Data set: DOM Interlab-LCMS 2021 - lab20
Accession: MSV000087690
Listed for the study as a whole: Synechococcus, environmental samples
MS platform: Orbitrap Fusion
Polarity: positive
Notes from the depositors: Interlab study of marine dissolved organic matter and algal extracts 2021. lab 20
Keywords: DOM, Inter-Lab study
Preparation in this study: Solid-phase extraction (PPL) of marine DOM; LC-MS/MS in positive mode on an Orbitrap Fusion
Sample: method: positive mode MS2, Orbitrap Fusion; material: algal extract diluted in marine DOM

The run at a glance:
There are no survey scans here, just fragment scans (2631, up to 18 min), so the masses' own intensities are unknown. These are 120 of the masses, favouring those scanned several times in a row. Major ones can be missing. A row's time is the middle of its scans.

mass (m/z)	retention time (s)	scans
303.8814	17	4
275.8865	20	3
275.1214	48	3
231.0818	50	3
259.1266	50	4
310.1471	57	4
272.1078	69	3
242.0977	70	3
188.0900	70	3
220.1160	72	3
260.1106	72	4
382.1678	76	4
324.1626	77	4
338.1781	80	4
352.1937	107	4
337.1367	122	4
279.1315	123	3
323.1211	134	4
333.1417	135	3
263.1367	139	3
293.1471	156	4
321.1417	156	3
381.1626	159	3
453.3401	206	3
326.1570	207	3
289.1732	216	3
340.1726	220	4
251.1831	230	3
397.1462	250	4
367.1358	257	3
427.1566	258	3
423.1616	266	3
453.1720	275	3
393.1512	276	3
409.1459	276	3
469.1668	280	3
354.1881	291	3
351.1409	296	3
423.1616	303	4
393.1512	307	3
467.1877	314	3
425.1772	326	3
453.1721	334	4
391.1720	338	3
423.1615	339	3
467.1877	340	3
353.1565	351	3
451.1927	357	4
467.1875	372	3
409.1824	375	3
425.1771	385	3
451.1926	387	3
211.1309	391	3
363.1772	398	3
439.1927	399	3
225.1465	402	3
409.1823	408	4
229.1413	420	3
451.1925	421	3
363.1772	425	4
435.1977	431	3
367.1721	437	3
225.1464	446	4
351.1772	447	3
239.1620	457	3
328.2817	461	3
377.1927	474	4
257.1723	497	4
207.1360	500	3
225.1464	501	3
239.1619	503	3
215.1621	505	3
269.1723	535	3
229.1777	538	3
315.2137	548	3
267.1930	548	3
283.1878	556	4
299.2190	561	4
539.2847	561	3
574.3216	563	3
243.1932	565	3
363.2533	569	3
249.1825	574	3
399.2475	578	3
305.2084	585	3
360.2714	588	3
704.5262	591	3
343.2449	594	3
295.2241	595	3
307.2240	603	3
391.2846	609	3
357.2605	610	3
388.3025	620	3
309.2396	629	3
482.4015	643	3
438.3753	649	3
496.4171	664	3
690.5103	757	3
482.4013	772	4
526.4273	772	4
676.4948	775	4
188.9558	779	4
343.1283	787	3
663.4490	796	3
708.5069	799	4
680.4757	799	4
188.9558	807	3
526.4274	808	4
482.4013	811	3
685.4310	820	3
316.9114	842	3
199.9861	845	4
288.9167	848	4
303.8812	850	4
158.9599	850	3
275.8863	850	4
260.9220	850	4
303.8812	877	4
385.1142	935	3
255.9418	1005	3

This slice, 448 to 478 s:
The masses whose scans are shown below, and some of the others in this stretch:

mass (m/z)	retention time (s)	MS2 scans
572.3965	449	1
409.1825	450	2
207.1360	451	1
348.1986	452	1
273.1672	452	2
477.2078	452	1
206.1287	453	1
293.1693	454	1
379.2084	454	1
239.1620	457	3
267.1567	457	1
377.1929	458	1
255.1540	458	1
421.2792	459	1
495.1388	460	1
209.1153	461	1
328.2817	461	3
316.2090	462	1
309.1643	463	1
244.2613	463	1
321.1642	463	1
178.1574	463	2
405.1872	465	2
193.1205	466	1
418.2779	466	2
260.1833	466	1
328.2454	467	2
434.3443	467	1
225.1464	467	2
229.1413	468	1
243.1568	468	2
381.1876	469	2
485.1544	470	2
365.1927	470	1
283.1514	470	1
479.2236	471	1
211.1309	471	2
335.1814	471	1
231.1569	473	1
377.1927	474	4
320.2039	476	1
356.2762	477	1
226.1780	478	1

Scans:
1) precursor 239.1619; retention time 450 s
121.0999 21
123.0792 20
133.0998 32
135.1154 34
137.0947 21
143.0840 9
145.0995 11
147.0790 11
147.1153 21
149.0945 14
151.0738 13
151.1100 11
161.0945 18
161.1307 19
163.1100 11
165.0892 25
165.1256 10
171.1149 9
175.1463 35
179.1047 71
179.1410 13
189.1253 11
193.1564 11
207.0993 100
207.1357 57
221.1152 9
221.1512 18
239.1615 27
Ion formula C14H23O3+; adduct and structure open. Confidence 0.99.
Peaks: 121.0999: C9H13+; 123.0792: C8H11O+; 133.0998: C10H13+; 135.1154: C10H15+; 137.0947: C9H13O+; 143.0840: C11H11+; 145.0995: C11H13+; 147.1153: C11H15+ (C3H8O3 lost); 149.0945: C10H13O+ (C4H10O2 lost); 151.0738: C9H11O2+ (C5H12O lost); 151.1100: C10H15O+ (C4H8O2 lost); 161.0945: C11H13O+; 161.1307: C12H17+ (C2H6O3 lost); 163.1100: C11H15O+ (C3H8O2 lost); 165.0892: C10H13O2+ (C4H10O lost); 165.1256: C11H17O+ (C3H6O2 lost); 171.1149: C13H15+; 175.1463: C13H19+ (CH2O2 + H2O lost); 179.1047: C11H15O2+ (C3H8O lost); 179.1410: C12H19O+ (C2H4O2 lost); 189.1253: C13H17O+; 193.1564: C13H21O+ (CH2O2 lost); 207.1357: C13H19O2+ (CH4O lost); 221.1512: C14H21O2+ (H2O lost); 239.1615: precursor

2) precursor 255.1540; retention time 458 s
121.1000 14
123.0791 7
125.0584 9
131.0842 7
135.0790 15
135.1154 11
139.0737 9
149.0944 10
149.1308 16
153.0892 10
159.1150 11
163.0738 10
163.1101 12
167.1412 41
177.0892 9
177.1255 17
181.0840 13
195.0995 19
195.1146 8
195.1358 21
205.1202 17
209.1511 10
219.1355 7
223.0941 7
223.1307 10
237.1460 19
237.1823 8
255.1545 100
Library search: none. No formula scored well.

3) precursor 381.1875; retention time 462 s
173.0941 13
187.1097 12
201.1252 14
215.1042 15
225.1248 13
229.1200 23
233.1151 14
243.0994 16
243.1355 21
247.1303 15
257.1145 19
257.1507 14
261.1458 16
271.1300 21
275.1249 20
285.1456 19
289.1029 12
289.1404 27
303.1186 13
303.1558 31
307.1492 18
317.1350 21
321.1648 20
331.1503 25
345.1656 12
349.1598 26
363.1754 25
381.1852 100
C20H29O7+; most likely C20H28O7 as [M+H]+. No structure assigned. Confidence 0.89.
Peaks: 173.0941: C12H13O+; 187.1097: C13H15O+; 201.1252: C14H17O+; 215.1042: C14H15O2+; 229.1200: C15H17O2+; 233.1151: C14H17O3+; 243.1355: C16H19O2+; 247.1303: C15H19O3+; 257.1507: C17H21O2+; 261.1458: C16H21O3+; 271.1300: C17H19O3+; 275.1249: C16H19O4+; 285.1456: C18H21O3+; 289.1404: C17H21O4+ (C3H8O3 lost); 303.1186: C17H19O5+; 303.1558: C18H23O4+ (C2H6O3 lost); 317.1350: C18H21O5+; 331.1503: C19H23O5+; 345.1656: C20H25O5+ (2 H2O lost); 349.1598: C19H25O6+ (CH4O lost); 363.1754: C20H27O6+ (H2O lost); 381.1852: precursor

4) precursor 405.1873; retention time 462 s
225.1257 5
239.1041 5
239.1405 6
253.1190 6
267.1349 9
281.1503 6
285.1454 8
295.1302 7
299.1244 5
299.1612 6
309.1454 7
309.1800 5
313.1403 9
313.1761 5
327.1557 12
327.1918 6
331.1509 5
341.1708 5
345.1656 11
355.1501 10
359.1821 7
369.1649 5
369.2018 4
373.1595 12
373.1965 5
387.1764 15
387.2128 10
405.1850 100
C22H29O7+; most likely C22H28O7 as [M+H]+. No structure assigned. Confidence 0.85.
Peaks: 225.1257: C16H17O+; 239.1041: C16H15O2+; 239.1405: C17H19O+; 253.1190: C17H17O2+; 267.1349: C18H19O2+; 281.1503: C19H21O2+; 285.1454: C18H21O3+; 295.1302: C19H19O3+; 299.1244: C18H19O4+; 299.1612: C19H23O3+; 309.1454: C20H21O3+; 313.1403: C19H21O4+ (C3H8O3 lost); 313.1761: C20H25O3+ (C2H4O4 lost); 327.1557: C20H23O4+ (C2H6O3 lost); 327.1918: C21H27O3+ (CH2O4 lost); 331.1509: C19H23O5+ (C3H6O2 lost); 341.1708: C21H25O4+ (CH2O2 + H2O lost); 345.1656: C20H25O5+ (C2H4O2 lost); 355.1501: C21H23O5+; 359.1821: C21H27O5+ (CH2O2 lost); 369.1649: C22H25O5+ (2 H2O lost); 373.1595: C21H25O6+ (CH4O lost); 387.1764: C22H27O6+ (H2O lost); 405.1850: precursor

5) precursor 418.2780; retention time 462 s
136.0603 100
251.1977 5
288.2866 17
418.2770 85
Best ion formula, uncertain: C22H36N5O3+. Confidence 0.64.
Ranked candidates for C22H35N5O3 [M+H]+: CCCCCCCCCCCC(=O)Nc1ncnc2c1ncn2C1CCC(CO)O1, p=0.18; COC(=O)CCCCCCCCCCCCCCC(=O)Nc1ncnc2nc[nH]c12 (in silico), p=0.07; O=C(O)CCCCCCCCCCCCCCCC(=O)Nc1ncnc2nc[nH]c12 (in silico), p=0.04; something else, p=0.71
Peaks: 136.0603: C5H6N5+; 251.1977: C16H27O2+; 418.2770: precursor

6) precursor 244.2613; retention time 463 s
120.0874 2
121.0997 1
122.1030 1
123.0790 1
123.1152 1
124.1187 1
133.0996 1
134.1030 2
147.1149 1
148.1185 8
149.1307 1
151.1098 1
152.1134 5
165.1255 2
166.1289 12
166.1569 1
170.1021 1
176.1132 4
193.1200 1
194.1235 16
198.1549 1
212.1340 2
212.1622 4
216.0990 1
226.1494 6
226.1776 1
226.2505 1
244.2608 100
Best ion formula, uncertain: C15H34NO+. This scan alone may not settle the call.

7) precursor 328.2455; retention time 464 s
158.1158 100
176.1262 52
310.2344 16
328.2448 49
Likely CC(C)CC1NC(=O)CCCCCCCC(C)OC(=O)CC1O or a close isomer (C18H33NO4, [M+H]+). Confidence 0.72.
Ranked candidates for C18H33NO4 [M+H]+: CC(C)CC1NC(=O)CCCCCCCC(C)OC(=O)CC1O, p=0.14; something else, p=0.86
Peaks: 158.1158: C8H16NO2+; 176.1262: C8H18NO3+; 310.2344: C18H32NO3+ (H2O lost); 328.2448: precursor

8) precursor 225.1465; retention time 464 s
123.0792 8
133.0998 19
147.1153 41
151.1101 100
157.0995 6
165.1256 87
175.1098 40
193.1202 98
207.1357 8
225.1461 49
Ion formula C13H21O3+; adduct and structure open. Confidence 1.00.
Peaks: 123.0792: C8H11O+; 133.0998: C10H13+ (C3H8O3 lost); 147.1153: C11H15+ (C2H6O3 lost); 151.1101: C10H15O+ (C3H6O2 lost); 157.0995: C12H13+; 165.1256: C11H17O+ (C2H4O2 lost); 175.1098: C12H15O+; 193.1202: C12H17O2+ (CH4O lost); 207.1357: C13H19O2+ (H2O lost); 225.1461: precursor

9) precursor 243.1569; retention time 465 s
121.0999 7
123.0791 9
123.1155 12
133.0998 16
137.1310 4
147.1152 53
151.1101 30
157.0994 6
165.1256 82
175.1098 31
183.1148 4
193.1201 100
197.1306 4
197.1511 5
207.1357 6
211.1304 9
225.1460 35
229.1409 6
C13H23O4+; most likely C13H22O4 as [M+H]+. No structure assigned. Confidence 0.96.
Peaks: 121.0999: C9H13+; 123.0791: C8H11O+; 123.1155: C9H15+; 133.0998: C10H13+; 137.1310: C10H17+; 147.1152: C11H15+; 151.1101: C10H15O+ (C3H8O3 lost); 157.0994: C12H13+; 165.1256: C11H17O+ (C2H6O3 lost); 175.1098: C12H15O+; 193.1201: C12H17O2+; 197.1511: C12H21O2+ (CH2O2 lost); 207.1357: C13H19O2+ (2 H2O lost); 211.1304: C12H19O3+ (CH4O lost); 225.1460: C13H21O3+ (H2O lost); 229.1409: C12H21O4+ (CH2 lost)

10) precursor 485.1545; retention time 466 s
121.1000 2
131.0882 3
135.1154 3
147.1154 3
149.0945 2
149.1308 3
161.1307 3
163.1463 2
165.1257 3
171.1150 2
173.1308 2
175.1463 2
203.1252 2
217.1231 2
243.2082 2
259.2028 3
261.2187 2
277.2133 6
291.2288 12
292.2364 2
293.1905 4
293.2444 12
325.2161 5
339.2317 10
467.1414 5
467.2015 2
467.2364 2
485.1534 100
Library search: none. No formula scored well. Small ions: 173.1308 C13H17+, 171.1150 C13H15+, 165.1257 C11H17O+, 163.1463 C12H19+, 161.1307 C12H17+, 149.1308 C11H17+, 149.0945 C10H13O+, 147.1154 C11H15+, 135.1154 C10H15+, 121.1000 C9H13+.

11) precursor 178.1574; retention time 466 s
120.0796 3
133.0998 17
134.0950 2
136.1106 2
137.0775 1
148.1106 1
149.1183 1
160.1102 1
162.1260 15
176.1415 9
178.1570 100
C12H20N+; most likely C12H19N as [M+H]+. No structure assigned. Confidence 0.98. Likely class: Benzene and substituted derivatives.
Ranked candidates for C12H19N [M+H]+: 2,6-Diisopropylaniline, CC(C)c1cccc(C(C)C)c1N, p=0.31; something else, p=0.69
Peaks: 120.0796: C8H10N+ (C4H10 lost); 133.0998: C10H13+ (C2H7N lost); 134.0950: C9H12N+ (C3H8 lost); 136.1106: C9H14N+ (C3H6 lost); 148.1106: C10H14N+ (C2H6 lost); 162.1260: C11H16N+ (CH4 lost); 178.1570: precursor

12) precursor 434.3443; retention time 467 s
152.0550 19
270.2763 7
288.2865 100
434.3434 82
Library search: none. Formula candidates: C23H48NO6+ 0.18. Losses from the precursor: C6H10O4 to 288.2865.

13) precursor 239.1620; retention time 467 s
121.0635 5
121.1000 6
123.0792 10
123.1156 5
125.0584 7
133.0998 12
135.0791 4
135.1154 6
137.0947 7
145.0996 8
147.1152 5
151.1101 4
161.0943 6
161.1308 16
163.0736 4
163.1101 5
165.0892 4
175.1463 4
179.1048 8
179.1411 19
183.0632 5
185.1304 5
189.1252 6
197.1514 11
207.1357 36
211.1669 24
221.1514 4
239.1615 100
Ion formula C14H23O3+; adduct and structure open. Confidence 1.00.
Peaks: 121.0635: C8H9O+; 121.1000: C9H13+; 123.0792: C8H11O+; 123.1156: C9H15+; 125.0584: C7H9O2+; 133.0998: C10H13+; 135.0791: C9H11O+; 135.1154: C10H15+; 137.0947: C9H13O+; 145.0996: C11H13+; 147.1152: C11H15+ (C3H8O3 lost); 151.1101: C10H15O+ (C4H8O2 lost); 161.0943: C11H13O+; 161.1308: C12H17+ (C2H6O3 lost); 163.1101: C11H15O+ (C3H8O2 lost); 165.0892: C10H13O2+ (C4H10O lost); 175.1463: C13H19+ (CH2O2 + H2O lost); 179.1048: C11H15O2+ (C3H8O lost); 179.1411: C12H19O+ (C2H4O2 lost); 185.1304: C14H17+ (3 H2O lost); 189.1252: C13H17O+; 197.1514: C12H21O2+ (C2H2O lost); 207.1357: C13H19O2+ (CH4O lost); 211.1669: C13H23O2+ (CO lost); 221.1514: C14H21O2+ (H2O lost); 239.1615: precursor

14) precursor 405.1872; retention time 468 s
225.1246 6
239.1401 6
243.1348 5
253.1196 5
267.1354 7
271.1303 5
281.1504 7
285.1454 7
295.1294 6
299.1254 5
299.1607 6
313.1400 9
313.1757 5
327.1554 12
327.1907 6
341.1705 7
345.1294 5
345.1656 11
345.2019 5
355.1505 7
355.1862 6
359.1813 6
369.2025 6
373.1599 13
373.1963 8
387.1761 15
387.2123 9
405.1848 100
Ion formula C22H29O7+; adduct and structure open. Confidence 0.99.
Peaks: 225.1246: C16H17O+; 239.1401: C17H19O+; 243.1348: C16H19O2+; 253.1196: C17H17O2+; 267.1354: C18H19O2+; 271.1303: C17H19O3+; 281.1504: C19H21O2+; 285.1454: C18H21O3+; 295.1294: C19H19O3+; 299.1254: C18H19O4+; 299.1607: C19H23O3+; 313.1400: C19H21O4+ (C3H8O3 lost); 313.1757: C20H25O3+ (C2H4O4 lost); 327.1554: C20H23O4+ (C2H6O3 lost); 341.1705: C21H25O4+ (CH2O2 + H2O lost); 345.1294: C19H21O6+ (C3H8O lost); 345.1656: C20H25O5+ (C2H4O2 lost); 355.1505: C21H23O5+; 359.1813: C21H27O5+ (CH2O2 lost); 373.1599: C21H25O6+ (CH4O lost); 387.1761: C22H27O6+ (H2O lost); 405.1848: precursor

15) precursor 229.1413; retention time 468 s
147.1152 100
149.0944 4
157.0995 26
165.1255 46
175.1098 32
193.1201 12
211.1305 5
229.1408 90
Ion formula C12H21O4+; adduct and structure open. Confidence 1.00.
Peaks: 147.1152: C11H15+; 149.0944: C10H13O+; 157.0995: C12H13+; 165.1255: C11H17O+ (CH2O2 + H2O lost); 175.1098: C12H15O+ (3 H2O lost); 193.1201: C12H17O2+ (2 H2O lost); 211.1305: C12H19O3+ (H2O lost); 229.1408: precursor

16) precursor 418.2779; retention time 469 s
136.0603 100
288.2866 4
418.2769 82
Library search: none. Formula candidates: C22H36N5O3+ 0.10. Small ions: 136.0603 C5H6N5+. Often a marker: 136.0603 (protonated adenine); isomers are possible.

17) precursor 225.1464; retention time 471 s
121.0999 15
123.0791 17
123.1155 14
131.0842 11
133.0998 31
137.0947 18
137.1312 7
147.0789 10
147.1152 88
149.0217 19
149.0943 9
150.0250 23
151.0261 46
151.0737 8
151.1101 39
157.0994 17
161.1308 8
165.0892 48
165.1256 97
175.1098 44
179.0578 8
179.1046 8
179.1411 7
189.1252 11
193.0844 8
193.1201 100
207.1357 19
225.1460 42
Appears at about the same time as scan 9, and together they fit one molecule, C13H22O4, as [M+H]+ there and [M+H-H2O]+ here. So this ion is probably C13H21O3+.
Peaks: 121.0999: C9H13+; 123.0791: C8H11O+; 123.1155: C9H15+; 131.0842: C10H11+; 133.0998: C10H13+ (C3H8O3 lost); 137.0947: C9H13O+ (C4H8O2 lost); 137.1312: C10H17+ (C3H4O3 lost); 147.0789: C10H11O+; 147.1152: C11H15+ (C2H6O3 lost); 149.0943: C10H13O+ (C3H8O2 lost); 151.0737: C9H11O2+ (C4H10O lost); 151.1101: C10H15O+ (C3H6O2 lost); 157.0994: C12H13+; 161.1308: C12H17+ (CH2O2 + H2O lost); 165.0892: C10H13O2+ (C3H8O lost); 165.1256: C11H17O+ (C2H4O2 lost); 175.1098: C12H15O+; 179.1046: C11H15O2+ (C2H6O lost); 179.1411: C12H19O+ (CH2O2 lost); 189.1252: C13H17O+ (2 H2O lost); 193.1201: C12H17O2+ (CH4O lost); 207.1357: C13H19O2+ (H2O lost); 225.1460: precursor

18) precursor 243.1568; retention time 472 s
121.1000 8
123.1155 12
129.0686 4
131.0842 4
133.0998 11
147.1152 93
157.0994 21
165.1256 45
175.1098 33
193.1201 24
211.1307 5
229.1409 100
Ion formula C13H23O4+; adduct and structure open. Confidence 1.00.
Peaks: 121.1000: C9H13+; 123.1155: C9H15+; 129.0686: C10H9+; 131.0842: C10H11+; 133.0998: C10H13+; 147.1152: C11H15+; 157.0994: C12H13+; 165.1256: C11H17O+ (C2H6O3 lost); 175.1098: C12H15O+; 193.1201: C12H17O2+; 211.1307: C12H19O3+ (CH4O lost); 229.1409: C12H21O4+ (CH2 lost)

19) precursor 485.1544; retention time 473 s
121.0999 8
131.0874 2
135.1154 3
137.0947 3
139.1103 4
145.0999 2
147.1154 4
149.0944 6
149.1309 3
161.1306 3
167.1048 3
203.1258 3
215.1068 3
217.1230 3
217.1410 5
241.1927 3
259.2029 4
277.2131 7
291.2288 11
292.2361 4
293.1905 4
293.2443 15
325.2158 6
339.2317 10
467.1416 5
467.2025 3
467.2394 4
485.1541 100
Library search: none. No formula scored well. Small ions: 167.1048 C10H15O2+, 161.1306 C12H17+, 149.1309 C11H17+, 149.0944 C10H13O+, 147.1154 C11H15+, 145.0999 C11H13+, 139.1103 C9H15O+, 137.0947 C9H13O+, 135.1154 C10H15+, 121.0999 C9H13+.

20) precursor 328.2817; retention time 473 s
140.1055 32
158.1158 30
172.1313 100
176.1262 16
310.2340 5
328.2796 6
Ion formula C19H38NO3+; adduct and structure open. Confidence 1.00.
Peaks: 140.1055: C8H14NO+; 158.1158: C8H16NO2+; 172.1313: C9H18NO2+; 176.1262: C8H18NO3+; 328.2796: precursor

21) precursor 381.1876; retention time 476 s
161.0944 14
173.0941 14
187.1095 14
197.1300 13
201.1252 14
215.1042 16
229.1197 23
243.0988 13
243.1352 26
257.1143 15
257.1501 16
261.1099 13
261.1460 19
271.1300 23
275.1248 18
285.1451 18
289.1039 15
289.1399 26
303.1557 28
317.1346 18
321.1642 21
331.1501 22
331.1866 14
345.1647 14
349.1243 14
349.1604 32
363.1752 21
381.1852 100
C20H29O7+; most likely C20H28O7 as [M+H]+. No structure assigned. Confidence 0.88.
Peaks: 161.0944: C11H13O+; 173.0941: C12H13O+; 187.1095: C13H15O+; 197.1300: C15H17+; 201.1252: C14H17O+; 215.1042: C14H15O2+; 229.1197: C15H17O2+; 243.1352: C16H19O2+; 257.1501: C17H21O2+; 261.1099: C15H17O4+; 261.1460: C16H21O3+; 271.1300: C17H19O3+; 275.1248: C16H19O4+; 285.1451: C18H21O3+; 289.1399: C17H21O4+ (C3H8O3 lost); 303.1557: C18H23O4+ (C2H6O3 lost); 317.1346: C18H21O5+; 331.1501: C19H23O5+; 349.1604: C19H25O6+ (CH4O lost); 381.1852: precursor

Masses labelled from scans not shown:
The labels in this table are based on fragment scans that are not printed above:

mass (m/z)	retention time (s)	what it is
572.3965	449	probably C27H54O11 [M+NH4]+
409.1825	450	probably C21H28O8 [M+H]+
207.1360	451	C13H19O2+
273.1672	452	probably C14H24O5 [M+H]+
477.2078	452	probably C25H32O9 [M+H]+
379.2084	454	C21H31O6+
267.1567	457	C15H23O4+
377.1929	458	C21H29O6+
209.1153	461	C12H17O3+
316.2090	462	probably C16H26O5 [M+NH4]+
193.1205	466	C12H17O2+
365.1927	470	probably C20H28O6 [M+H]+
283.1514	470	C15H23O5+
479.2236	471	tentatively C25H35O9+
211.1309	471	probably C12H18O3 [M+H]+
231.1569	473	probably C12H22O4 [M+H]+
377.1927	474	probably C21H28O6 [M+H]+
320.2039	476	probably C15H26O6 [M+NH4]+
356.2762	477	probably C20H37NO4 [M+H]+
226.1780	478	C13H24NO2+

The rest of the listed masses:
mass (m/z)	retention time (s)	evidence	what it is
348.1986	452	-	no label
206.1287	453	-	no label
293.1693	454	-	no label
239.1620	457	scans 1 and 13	C14H23O3+
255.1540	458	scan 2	no label
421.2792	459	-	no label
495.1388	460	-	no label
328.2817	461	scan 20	C19H38NO3+
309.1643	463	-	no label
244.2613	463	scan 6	tentatively C15H34NO+
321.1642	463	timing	probably [M+Na]+ of the molecule that gives 316.2090 (C16H26O5)
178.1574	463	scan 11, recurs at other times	probably C12H19N [M+H]+ (perhaps background, or a peak's tail)
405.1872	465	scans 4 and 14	probably C22H28O7 [M+H]+
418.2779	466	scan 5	tentatively C22H36N5O3+
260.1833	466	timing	probably [M+NH4]+ of the molecule that gives 243.1568 (C13H22O4)
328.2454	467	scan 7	likely CC(C)CC1NC(=O)CCCCCCCC(C)OC(=O)CC1O or an isomer, C18H33NO4 [M+H]+
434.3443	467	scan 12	no label
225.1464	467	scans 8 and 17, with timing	probably [M+H-H2O]+ of the molecule that gives 243.1568 (C13H22O4)
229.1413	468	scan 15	C12H21O4+
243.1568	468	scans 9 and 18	probably C13H22O4 [M+H]+
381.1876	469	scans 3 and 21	probably C20H28O7 [M+H]+
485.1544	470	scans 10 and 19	no label
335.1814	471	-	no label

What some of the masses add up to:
- At 462 s, 2 masses probably come from one molecule, C16H26O5: 316.2090 [M+NH4]+ and 321.1642 [M+Na]+.
- At 468 s, 3 masses probably come from one molecule, C13H22O4: 243.1568 [M+H]+, 260.1833 [M+NH4]+ and 225.1464 [M+H-H2O]+.